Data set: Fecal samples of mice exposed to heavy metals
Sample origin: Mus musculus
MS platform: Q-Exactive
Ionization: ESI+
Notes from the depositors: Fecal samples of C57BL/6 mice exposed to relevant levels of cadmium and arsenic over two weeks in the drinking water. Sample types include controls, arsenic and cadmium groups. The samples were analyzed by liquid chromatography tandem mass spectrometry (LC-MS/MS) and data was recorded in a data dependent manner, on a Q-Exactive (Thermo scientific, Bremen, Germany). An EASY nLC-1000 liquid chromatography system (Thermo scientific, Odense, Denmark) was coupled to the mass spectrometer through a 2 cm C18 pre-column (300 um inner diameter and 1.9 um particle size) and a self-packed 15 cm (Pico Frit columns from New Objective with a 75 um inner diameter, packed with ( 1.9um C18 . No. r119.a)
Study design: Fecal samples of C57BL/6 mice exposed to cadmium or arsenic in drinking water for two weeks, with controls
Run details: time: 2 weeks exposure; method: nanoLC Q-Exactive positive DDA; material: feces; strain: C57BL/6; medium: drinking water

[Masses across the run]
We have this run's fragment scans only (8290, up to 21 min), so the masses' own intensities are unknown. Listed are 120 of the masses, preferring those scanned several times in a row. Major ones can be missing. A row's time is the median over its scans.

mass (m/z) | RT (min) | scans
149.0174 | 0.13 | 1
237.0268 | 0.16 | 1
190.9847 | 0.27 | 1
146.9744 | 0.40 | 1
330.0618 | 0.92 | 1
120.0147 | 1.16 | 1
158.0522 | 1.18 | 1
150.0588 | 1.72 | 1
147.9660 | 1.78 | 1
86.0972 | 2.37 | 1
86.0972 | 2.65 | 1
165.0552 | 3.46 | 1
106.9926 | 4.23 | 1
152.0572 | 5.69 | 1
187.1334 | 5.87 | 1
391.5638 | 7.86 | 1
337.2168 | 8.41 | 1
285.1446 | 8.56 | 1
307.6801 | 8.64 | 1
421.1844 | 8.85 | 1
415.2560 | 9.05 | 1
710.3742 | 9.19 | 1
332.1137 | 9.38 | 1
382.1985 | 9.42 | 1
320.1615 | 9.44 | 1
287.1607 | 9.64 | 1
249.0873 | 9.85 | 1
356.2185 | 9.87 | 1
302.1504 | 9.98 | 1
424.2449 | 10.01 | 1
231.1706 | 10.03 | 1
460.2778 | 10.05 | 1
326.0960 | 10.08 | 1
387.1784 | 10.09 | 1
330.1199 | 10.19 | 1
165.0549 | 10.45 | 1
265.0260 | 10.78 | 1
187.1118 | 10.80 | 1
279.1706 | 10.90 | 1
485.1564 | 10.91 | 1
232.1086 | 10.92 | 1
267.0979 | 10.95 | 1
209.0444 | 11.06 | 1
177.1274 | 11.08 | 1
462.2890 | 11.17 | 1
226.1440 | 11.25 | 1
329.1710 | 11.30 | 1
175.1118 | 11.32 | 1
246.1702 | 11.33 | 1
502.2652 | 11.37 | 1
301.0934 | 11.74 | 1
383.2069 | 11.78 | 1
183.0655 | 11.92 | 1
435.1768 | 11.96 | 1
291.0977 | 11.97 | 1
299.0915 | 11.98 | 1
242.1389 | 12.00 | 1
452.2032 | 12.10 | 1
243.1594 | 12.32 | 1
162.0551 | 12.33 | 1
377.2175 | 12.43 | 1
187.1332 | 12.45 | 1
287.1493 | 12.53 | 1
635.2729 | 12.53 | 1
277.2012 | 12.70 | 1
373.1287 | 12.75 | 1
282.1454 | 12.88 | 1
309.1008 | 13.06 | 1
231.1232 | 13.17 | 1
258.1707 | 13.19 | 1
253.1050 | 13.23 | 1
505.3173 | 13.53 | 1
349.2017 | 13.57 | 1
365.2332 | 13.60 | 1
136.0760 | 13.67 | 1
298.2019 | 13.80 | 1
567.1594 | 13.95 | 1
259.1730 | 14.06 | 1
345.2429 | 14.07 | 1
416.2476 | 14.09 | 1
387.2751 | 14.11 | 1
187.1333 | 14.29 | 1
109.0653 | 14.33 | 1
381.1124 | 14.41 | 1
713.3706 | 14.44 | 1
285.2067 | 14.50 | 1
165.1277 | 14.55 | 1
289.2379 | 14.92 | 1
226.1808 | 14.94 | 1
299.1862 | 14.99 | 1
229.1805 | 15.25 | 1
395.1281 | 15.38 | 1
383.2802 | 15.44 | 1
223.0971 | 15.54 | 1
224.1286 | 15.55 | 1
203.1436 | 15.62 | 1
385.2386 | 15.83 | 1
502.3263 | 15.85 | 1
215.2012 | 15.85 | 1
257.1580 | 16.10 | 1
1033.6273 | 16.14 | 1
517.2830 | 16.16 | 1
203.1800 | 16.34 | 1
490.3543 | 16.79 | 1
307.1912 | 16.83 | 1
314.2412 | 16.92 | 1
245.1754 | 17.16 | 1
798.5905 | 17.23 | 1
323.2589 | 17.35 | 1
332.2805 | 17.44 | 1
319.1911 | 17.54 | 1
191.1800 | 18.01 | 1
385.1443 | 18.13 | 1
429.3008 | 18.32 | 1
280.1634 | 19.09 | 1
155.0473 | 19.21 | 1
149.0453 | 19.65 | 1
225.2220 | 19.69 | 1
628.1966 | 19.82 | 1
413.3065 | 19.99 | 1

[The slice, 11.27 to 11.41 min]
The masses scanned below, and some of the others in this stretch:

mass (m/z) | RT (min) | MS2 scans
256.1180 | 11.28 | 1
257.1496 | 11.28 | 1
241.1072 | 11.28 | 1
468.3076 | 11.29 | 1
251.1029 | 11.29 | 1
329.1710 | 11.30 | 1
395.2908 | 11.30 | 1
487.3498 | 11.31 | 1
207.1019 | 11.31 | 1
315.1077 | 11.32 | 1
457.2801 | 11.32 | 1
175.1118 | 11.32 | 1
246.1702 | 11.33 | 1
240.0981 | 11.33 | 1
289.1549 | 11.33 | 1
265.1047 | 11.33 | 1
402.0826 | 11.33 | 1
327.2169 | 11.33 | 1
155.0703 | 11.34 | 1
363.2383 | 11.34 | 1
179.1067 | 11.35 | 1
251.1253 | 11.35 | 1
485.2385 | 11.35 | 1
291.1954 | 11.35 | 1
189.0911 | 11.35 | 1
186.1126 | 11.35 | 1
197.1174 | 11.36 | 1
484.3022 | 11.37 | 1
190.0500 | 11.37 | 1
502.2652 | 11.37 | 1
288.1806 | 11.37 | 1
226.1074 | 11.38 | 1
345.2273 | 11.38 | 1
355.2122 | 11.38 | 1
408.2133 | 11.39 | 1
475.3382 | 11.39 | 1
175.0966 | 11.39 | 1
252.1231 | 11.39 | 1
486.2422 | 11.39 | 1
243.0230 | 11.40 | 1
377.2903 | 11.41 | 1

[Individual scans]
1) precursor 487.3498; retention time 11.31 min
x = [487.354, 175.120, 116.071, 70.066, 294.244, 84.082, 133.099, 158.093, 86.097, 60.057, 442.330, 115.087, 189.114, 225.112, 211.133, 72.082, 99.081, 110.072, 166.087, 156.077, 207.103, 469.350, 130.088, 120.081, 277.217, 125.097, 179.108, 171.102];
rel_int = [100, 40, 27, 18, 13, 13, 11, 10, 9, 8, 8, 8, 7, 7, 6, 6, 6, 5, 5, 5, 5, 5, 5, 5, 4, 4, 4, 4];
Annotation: Best ion formula, uncertain: C24H47N4O6+. Estimated probability 0.59.
Peak assignments:
m/z 70.066 C4H8N+
m/z 72.082 C4H10N+
m/z 84.082 C5H10N+
m/z 86.097 C5H12N+
m/z 99.081 C6H11O+
m/z 110.072 C5H8N3+
m/z 115.087 C5H11N2O+
m/z 116.071 C5H10NO2+
m/z 120.081 C8H10N+
m/z 125.097 C8H13O+
m/z 130.088 C6H12NO2+
m/z 156.077 C6H10N3O2+
m/z 158.093 C6H12N3O2+
m/z 166.087 C9H12NO2+
m/z 171.102 C9H15O3+
m/z 175.120 C6H15N4O2+
m/z 179.108 C11H15O2+
m/z 207.103 C12H15O3+
m/z 225.112 C10H15N3O3+•
m/z 277.217 C18H29O2+
m/z 294.244 C18H32NO2+
m/z 442.330 C23H44N3O5+
m/z 487.354 C24H47N4O6+ precursor

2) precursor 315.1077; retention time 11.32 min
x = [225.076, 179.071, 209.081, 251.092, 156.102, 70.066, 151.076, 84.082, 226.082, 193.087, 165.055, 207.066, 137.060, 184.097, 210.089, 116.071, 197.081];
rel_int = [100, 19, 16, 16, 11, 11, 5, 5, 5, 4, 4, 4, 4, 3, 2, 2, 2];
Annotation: Precursor loses CH2O2 + H2O to 251.092. Small ions: 70.066 C4H8N+.

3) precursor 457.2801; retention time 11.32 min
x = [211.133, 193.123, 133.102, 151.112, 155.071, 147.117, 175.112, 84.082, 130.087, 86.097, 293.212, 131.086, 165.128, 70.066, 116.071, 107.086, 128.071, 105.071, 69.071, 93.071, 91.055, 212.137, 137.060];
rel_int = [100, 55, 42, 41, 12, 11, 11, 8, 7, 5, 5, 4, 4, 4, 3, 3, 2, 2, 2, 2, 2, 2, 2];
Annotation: Best ion formula, uncertain: C24H41O8+. Estimated probability 0.81.
Peak assignments:
m/z 133.102 C10H13+
m/z 147.117 C11H15+
m/z 151.112 C10H15O+
m/z 155.071 C8H11O3+
m/z 175.112 C12H15O+
m/z 193.123 C12H17O2+
m/z 211.133 C12H19O3+
m/z 293.212 C18H29O3+

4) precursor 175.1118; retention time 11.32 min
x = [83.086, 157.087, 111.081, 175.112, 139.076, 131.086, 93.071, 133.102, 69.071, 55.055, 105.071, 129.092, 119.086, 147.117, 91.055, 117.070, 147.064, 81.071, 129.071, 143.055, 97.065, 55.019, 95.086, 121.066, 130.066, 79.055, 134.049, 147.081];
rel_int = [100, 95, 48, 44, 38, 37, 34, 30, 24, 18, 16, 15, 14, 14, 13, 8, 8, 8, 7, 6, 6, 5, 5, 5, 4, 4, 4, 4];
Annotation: Ion formula C12H15O+; adduct and structure open. May be an in-source fragment. Estimated probability 0.99.
Peak assignments:
m/z 55.019 C3H3O+
m/z 55.055 C4H7+
m/z 69.071 C5H9+
m/z 81.071 C6H9+
m/z 83.086 C6H11+
m/z 91.055 C7H7+
m/z 93.071 C7H9+
m/z 95.086 C7H11+
m/z 97.065 C6H9O+
m/z 105.071 C8H9+
m/z 111.081 C7H11O+
m/z 117.070 C9H9+
m/z 119.086 C9H11+
m/z 121.066 C8H9O+
m/z 129.071 C10H9+
m/z 131.086 C10H11+
m/z 133.102 C10H13+
m/z 147.117 C11H15+
m/z 175.112 C12H15O+ precursor

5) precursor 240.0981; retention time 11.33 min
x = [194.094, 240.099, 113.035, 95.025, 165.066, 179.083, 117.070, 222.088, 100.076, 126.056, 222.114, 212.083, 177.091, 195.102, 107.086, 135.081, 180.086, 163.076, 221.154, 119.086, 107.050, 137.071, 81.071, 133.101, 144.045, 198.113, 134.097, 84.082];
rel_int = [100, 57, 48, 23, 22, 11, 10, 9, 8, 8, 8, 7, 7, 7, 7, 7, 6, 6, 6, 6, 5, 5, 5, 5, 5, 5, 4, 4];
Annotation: C10H14N3O4+; most likely C10H13N3O4 as [M+H]+. No structure assigned. Estimated probability 0.93. Likely class: Carboxylic acids and derivatives.
Peak assignments:
m/z 81.071 C6H9+
m/z 84.082 C5H10N+
m/z 95.025 C4H3N2O+
m/z 100.076 C5H10NO+
m/z 107.050 C7H7O+
m/z 107.086 C8H11+
m/z 113.035 C4H5N2O2+
m/z 117.070 C9H9+
m/z 119.086 C9H11+
m/z 126.056 C6H8NO2+
m/z 134.097 C9H12N+
m/z 135.081 C9H11O+
m/z 137.071 C7H9N2O+
m/z 144.045 C9H6NO+
m/z 165.066 C8H9N2O2+
m/z 179.083 C9H11N2O2+
m/z 194.094 C9H12N3O2+
m/z 222.088 C10H12N3O3+
m/z 240.099 C10H14N3O4+ precursor

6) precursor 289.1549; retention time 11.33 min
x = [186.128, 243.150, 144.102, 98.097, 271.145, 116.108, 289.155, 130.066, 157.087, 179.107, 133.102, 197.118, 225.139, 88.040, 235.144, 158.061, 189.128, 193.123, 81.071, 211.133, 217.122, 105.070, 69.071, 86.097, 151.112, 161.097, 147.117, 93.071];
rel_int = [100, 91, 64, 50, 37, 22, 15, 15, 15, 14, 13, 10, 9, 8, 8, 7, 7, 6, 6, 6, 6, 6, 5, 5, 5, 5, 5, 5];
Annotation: C16H21N2O3+; most likely C16H20N2O3 as [M+H]+. No structure assigned. Estimated probability 0.97.
Candidates for C16H20N2O3 [M+H]+, with the chance of each:
CCC(C)C(NCC(=O)c1c[nH]c2ccccc12)C(=O)O (in silico): 15%
other: 85%
Peak assignments:
m/z 69.071 C5H9+
m/z 81.071 C6H9+
m/z 86.097 C5H12N+
m/z 88.040 C3H6NO2+
m/z 93.071 C7H9+
m/z 98.097 C6H12N+
m/z 105.070 C8H9+
m/z 116.108 C6H14NO+
m/z 130.066 C9H8N+
m/z 133.102 C10H13+
m/z 144.102 C7H14NO2+
m/z 147.117 C11H15+
m/z 151.112 C10H15O+
m/z 157.087 C8H13O3+
m/z 158.061 C10H8NO+
m/z 161.097 C11H13O+
m/z 179.107 C11H15O2+
m/z 186.128 C13H16N+
m/z 189.128 C13H17O+
m/z 193.123 C12H17O2+
m/z 197.118 C11H17O3+
m/z 211.133 C12H19O3+
m/z 225.139 C15H17N2+
m/z 243.150 C15H19N2O+
m/z 271.145 C16H19N2O2+
m/z 289.155 C16H21N2O3+ precursor

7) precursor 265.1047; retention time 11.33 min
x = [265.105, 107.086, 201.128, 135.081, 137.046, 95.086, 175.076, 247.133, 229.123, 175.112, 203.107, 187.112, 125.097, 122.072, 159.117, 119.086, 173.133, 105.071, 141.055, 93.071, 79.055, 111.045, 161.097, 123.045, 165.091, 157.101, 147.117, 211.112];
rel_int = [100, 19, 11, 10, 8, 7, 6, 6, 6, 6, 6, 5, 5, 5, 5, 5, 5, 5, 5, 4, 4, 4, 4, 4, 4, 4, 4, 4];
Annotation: Best ion formula, uncertain: C12H18NaO5+. This scan alone may not settle the call. Estimated probability 0.85.
Candidates for C12H18O5 [M+Na]+, with the chance of each:
diethyl 4-oxocyclohexane-1,1-dicarboxylate, CCOC(=O)C1(C(=O)OCC)CCC(=O)CC1: 10%
other: 90%
Peak assignments:
m/z 79.055 C6H7+
m/z 93.071 C7H9+
m/z 95.086 C7H11+
m/z 105.071 C8H9+
m/z 107.086 C8H11+
m/z 111.045 C6H7O2+
m/z 119.086 C9H11+
m/z 123.045 C7H7O2+
m/z 125.097 C8H13O+
m/z 135.081 C9H11O+
m/z 141.055 C7H9O3+
m/z 147.117 C11H15+
m/z 161.097 C11H13O+
m/z 165.091 C10H13O2+
m/z 175.076 C11H11O2+
m/z 265.105 C12H18NaO5+ precursor

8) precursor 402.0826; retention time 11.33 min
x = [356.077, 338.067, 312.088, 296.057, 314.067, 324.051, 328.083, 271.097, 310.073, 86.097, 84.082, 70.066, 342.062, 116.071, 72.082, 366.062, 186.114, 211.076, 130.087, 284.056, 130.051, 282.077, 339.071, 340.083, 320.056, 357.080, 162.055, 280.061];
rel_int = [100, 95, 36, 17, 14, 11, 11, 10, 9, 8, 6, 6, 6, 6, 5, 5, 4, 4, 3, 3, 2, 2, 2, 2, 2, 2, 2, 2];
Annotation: Ion formula C19H16NO9+; adduct and structure open. Estimated probability 0.96.
Peak assignments:
m/z 70.066 C4H8N+
m/z 271.097 C16H15O4+
m/z 296.057 C16H10NO5+
m/z 310.073 C17H12NO5+
m/z 312.088 C17H14NO5+
m/z 314.067 C16H12NO6+
m/z 324.051 C17H10NO6+
m/z 328.083 C17H14NO6+
m/z 338.067 C18H12NO6+
m/z 342.062 C17H12NO7+
m/z 356.077 C18H14NO7+
m/z 366.062 C19H12NO7+

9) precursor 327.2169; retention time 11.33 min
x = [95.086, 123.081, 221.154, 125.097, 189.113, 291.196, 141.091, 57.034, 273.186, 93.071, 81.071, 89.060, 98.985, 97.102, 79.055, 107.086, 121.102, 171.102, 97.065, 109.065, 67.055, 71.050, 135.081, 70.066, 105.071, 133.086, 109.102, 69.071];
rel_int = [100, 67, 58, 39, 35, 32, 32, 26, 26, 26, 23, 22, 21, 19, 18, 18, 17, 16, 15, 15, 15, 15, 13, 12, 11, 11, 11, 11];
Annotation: Precursor loses 2 H2O to 291.196, 3 H2O to 273.186. Small ions: 121.102 C9H13+, 109.102 C8H13+, 109.065 C7H9O+, 107.086 C8H11+, 105.071 C8H9+, 97.102 C7H13+, 97.065 C6H9O+, 95.086 C7H11+, 93.071 C7H9+, 89.060 C4H9O2+, 81.071 C6H9+, 79.055 C6H7+, 71.050 C4H7O+, 70.066 C4H8N+, 69.071 C5H9+, 67.055 C5H7+, 57.034 C3H5O+.

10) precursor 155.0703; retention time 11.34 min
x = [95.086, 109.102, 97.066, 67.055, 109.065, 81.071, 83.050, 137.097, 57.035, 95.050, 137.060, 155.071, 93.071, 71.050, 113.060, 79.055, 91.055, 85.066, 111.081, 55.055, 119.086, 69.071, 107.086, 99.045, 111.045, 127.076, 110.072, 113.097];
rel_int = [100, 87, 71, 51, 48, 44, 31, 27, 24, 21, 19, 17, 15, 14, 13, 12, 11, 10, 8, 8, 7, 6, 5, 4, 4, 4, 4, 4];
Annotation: Ion formula C8H11O3+; adduct and structure open. Estimated probability 1.00.
Peak assignments:
m/z 55.055 C4H7+
m/z 57.035 C3H5O+
m/z 67.055 C5H7+
m/z 69.071 C5H9+
m/z 71.050 C4H7O+
m/z 79.055 C6H7+
m/z 81.071 C6H9+
m/z 83.050 C5H7O+
m/z 85.066 C5H9O+
m/z 91.055 C7H7+
m/z 93.071 C7H9+
m/z 95.050 C6H7O+
m/z 97.066 C6H9O+
m/z 99.045 C5H7O2+
m/z 109.065 C7H9O+
m/z 111.045 C6H7O2+
m/z 111.081 C7H11O+
m/z 113.060 C6H9O2+
m/z 137.060 C8H9O2+
m/z 155.071 C8H11O3+ precursor

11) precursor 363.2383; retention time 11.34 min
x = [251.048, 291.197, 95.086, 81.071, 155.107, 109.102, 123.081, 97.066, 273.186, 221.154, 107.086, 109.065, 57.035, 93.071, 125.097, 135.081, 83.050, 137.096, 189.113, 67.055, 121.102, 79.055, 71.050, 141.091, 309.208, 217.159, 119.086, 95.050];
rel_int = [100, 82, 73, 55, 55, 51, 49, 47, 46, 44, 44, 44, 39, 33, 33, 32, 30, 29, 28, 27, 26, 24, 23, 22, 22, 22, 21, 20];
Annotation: Precursor loses 3 H2O to 309.208. Small ions: 121.102 C9H13+, 119.086 C9H11+, 109.102 C8H13+, 109.065 C7H9O+, 107.086 C8H11+, 97.066 C6H9O+, 95.086 C7H11+, 95.050 C6H7O+, 93.071 C7H9+, 83.050 C5H7O+, 81.071 C6H9+, 79.055 C6H7+, 71.050 C4H7O+, 67.055 C5H7+, 57.035 C3H5O+.

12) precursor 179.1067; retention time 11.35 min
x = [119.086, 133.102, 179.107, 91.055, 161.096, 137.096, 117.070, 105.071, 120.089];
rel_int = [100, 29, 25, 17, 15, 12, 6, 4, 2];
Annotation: Level 3: related to the [M+H-H2O]+ ion of 3-hydroxy-4,6-nonadienoic acid, CCC=CC=CC(O)CC(=O)O, with +C2H2 (+26.0157 Da). Ion formula C11H15O2+. Probably C2H2 more (two carbons and a double bond); the site is not known. The scaffold is a hypothesis.
Peak assignments:
m/z 91.055 C7H7+
m/z 105.071 C8H9+
m/z 117.070 C9H9+
m/z 119.086 C9H11+
m/z 133.102 C10H13+
m/z 137.096 C9H13O+
m/z 161.096 C11H13O+
m/z 179.107 C11H15O2+ precursor

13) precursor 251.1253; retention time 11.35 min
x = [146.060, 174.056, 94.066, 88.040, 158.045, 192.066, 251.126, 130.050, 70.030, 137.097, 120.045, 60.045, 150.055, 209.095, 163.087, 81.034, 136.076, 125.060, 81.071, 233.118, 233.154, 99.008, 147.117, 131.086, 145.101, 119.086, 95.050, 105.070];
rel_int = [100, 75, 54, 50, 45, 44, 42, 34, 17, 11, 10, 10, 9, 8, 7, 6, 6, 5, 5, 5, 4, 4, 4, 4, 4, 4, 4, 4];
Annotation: Small ions: 130.050 C5H8NO3+, 88.040 C3H6NO2+, 81.034 C5H5O+, 70.030 C3H4NO+, 60.045 C2H6NO+.

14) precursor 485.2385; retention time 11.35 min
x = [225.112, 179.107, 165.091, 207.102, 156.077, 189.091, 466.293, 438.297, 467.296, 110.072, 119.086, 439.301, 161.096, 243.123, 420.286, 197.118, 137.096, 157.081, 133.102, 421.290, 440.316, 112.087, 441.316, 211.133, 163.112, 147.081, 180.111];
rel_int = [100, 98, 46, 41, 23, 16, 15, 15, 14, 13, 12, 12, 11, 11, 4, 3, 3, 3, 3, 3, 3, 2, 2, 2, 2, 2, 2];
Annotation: Ion formula C24H37O10+; adduct and structure open. Estimated probability 0.93.
Peak assignments:
m/z 119.086 C9H11+
m/z 161.096 C11H13O+
m/z 165.091 C10H13O2+
m/z 179.107 C11H15O2+
m/z 189.091 C12H13O2+
m/z 207.102 C12H15O3+
m/z 243.123 C12H19O5+

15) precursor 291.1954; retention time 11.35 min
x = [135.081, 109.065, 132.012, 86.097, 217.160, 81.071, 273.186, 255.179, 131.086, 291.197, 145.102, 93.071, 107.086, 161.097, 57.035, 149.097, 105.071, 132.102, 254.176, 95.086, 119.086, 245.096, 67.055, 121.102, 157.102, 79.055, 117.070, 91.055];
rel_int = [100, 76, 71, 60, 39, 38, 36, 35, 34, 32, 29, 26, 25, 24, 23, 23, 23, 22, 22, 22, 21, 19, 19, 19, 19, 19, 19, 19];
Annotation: Precursor loses H2O to 273.186. Small ions: 157.102 C12H13+, 145.102 C11H13+, 131.086 C10H11+, 121.102 C9H13+, 119.086 C9H11+, 117.070 C9H9+, 109.065 C7H9O+, 107.086 C8H11+, 105.071 C8H9+, 95.086 C7H11+, 93.071 C7H9+, 91.055 C7H7+, 86.097 C5H12N+, 81.071 C6H9+, 79.055 C6H7+, 67.055 C5H7+, 57.035 C3H5O+.

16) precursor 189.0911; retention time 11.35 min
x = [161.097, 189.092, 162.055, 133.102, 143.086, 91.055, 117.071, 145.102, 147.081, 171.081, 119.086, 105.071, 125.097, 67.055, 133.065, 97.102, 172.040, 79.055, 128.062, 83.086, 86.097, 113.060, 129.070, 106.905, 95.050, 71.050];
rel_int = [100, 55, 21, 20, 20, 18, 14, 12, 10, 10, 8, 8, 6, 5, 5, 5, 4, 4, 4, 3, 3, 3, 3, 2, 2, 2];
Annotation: Ion formula C12H13O2+; adduct and structure open. Estimated probability 1.00.
Peak assignments:
m/z 67.055 C5H7+
m/z 91.055 C7H7+
m/z 105.071 C8H9+
m/z 117.071 C9H9+
m/z 119.086 C9H11+
m/z 133.065 C9H9O+
m/z 133.102 C10H13+
m/z 143.086 C11H11+
m/z 145.102 C11H13+
m/z 147.081 C10H11O+
m/z 161.097 C11H13O+
m/z 171.081 C12H11O+
m/z 189.092 C12H13O2+ precursor

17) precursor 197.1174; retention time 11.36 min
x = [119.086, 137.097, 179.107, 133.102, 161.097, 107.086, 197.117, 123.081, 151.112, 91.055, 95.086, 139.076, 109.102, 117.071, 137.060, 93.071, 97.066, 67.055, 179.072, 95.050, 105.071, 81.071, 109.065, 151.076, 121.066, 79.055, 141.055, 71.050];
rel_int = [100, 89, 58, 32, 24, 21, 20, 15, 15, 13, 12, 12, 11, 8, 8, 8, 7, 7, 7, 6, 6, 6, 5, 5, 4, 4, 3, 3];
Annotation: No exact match. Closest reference: 5-(6-Methyl-6-hydroxyheptyl)furan-2(5H)-one, CC(C)(O)CCCCCC1C=CC(=O)O1 ([M+H-H2O]+ 195.1380), shifted by +1.9793 (+O -CH2). Ion formula C11H17O3+. The formula is firmer than the structure.
Peak assignments:
m/z 67.055 C5H7+
m/z 71.050 C4H7O+
m/z 79.055 C6H7+
m/z 81.071 C6H9+
m/z 93.071 C7H9+
m/z 95.050 C6H7O+
m/z 95.086 C7H11+
m/z 97.066 C6H9O+
m/z 105.071 C8H9+
m/z 107.086 C8H11+
m/z 109.065 C7H9O+
m/z 109.102 C8H13+
m/z 117.071 C9H9+
m/z 119.086 C9H11+
m/z 121.066 C8H9O+
m/z 123.081 C8H11O+
m/z 133.102 C10H13+
m/z 137.060 C8H9O2+
m/z 137.097 C9H13O+
m/z 139.076 C8H11O2+
m/z 141.055 C7H9O3+
m/z 151.076 C9H11O2+
m/z 151.112 C10H15O+
m/z 161.097 C11H13O+
m/z 179.107 C11H15O2+
m/z 197.117 C11H17O3+ precursor

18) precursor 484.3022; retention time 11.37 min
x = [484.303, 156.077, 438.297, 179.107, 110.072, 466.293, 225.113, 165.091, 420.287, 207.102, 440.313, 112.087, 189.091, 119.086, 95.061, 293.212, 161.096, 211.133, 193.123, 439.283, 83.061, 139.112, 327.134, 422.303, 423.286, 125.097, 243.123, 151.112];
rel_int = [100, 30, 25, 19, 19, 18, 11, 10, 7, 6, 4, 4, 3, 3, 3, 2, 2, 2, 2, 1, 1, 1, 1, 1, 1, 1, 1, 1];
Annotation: Precursor loses H2O to 466.293, CO2 to 440.313, CH2O2 to 438.297, CH2O2 + H2O to 420.287. Formula candidates: C24H42N3O7+, score 0.70. The first would be C24H41N3O7 as [M+H]+. Assuming C24H42N3O7+: peaks explained: 466.293 C24H40N3O6+, 440.313 C23H42N3O5+, 439.283 C23H39N2O6+, 438.297 C23H40N3O5+, 420.287 C23H38N3O4+, 293.212 C18H29O3+, 225.113 C12H17O4+, 211.133 C12H19O3+, 207.102 C12H15O3+, 193.123 C12H17O2+, 189.091 C12H13O2+, 179.107 C11H15O2+, 165.091 C10H13O2+, 161.096 C11H13O+, 156.077 C6H10N3O2+, 119.086 C9H11+, 112.087 C5H10N3+, 110.072 C5H8N3+, 95.061 C5H7N2+.

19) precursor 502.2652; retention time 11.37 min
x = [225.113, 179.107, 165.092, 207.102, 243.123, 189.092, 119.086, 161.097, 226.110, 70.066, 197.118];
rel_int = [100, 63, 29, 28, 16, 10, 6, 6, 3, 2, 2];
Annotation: Best ion formula, uncertain: C24H40NO10+. Another ion of the same compound would help confirm this. Estimated probability 0.82.
Peak assignments:
m/z 119.086 C9H11+
m/z 161.097 C11H13O+
m/z 165.092 C10H13O2+
m/z 179.107 C11H15O2+
m/z 189.092 C12H13O2+
m/z 207.102 C12H15O3+
m/z 225.113 C12H17O4+
m/z 243.123 C12H19O5+

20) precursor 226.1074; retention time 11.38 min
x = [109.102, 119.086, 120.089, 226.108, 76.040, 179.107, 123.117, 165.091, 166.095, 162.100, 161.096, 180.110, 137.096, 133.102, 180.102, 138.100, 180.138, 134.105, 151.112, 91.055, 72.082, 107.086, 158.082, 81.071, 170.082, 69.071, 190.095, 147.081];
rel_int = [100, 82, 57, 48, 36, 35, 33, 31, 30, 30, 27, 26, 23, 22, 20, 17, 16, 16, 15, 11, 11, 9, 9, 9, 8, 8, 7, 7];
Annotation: Best ion formula, uncertain: C11H16NO4+. Estimated probability 0.90.
Peak assignments:
m/z 69.071 C5H9+
m/z 72.082 C4H10N+
m/z 76.040 C2H6NO2+
m/z 81.071 C6H9+
m/z 91.055 C7H7+
m/z 107.086 C8H11+
m/z 109.102 C8H13+
m/z 119.086 C9H11+
m/z 123.117 C9H15+
m/z 133.102 C10H13+
m/z 137.096 C9H13O+
m/z 147.081 C10H11O+
m/z 151.112 C10H15O+
m/z 158.082 C7H12NO3+
m/z 165.091 C10H13O2+
m/z 170.082 C8H12NO3+
m/z 226.108 C11H16NO4+ precursor

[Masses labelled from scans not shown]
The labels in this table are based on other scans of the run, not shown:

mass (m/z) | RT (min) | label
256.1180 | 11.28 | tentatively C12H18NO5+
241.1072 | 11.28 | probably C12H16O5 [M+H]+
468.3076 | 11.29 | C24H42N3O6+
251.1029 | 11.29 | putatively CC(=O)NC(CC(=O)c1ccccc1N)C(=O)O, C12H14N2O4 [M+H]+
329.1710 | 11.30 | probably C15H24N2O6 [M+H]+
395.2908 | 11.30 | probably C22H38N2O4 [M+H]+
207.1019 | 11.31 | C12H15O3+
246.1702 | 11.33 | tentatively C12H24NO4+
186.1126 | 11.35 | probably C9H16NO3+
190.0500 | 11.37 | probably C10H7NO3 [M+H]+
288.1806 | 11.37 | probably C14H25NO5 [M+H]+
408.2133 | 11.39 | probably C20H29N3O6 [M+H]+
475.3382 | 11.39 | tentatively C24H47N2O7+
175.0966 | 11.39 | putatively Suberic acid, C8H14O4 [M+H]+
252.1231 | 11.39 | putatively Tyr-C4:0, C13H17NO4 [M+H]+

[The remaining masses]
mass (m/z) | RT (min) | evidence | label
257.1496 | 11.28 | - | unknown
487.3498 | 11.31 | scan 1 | tentatively C24H47N4O6+
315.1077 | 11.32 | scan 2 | unknown
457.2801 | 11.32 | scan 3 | tentatively C24H41O8+
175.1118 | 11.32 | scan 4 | C12H15O+
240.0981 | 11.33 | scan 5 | probably C10H13N3O4 [M+H]+
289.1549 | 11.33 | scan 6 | probably C16H20N2O3 [M+H]+
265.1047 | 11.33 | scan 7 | tentatively C12H18NaO5+
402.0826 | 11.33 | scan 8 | C19H16NO9+
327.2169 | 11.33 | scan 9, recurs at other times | unknown (perhaps background, or a peak's tail)
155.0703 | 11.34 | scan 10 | C8H11O3+
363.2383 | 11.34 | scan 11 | unknown
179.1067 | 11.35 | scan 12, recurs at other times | C11H15O2+ (perhaps background, or a peak's tail)
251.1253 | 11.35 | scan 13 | unknown
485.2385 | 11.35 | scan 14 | C24H37O10+
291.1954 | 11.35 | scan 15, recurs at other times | unknown (perhaps background, or a peak's tail)
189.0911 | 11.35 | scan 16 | C12H13O2+
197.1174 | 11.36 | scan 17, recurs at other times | C11H17O3+ (perhaps background, or a peak's tail)
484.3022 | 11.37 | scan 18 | unknown
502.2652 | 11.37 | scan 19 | tentatively C24H40NO10+
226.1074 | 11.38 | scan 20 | tentatively C11H16NO4+
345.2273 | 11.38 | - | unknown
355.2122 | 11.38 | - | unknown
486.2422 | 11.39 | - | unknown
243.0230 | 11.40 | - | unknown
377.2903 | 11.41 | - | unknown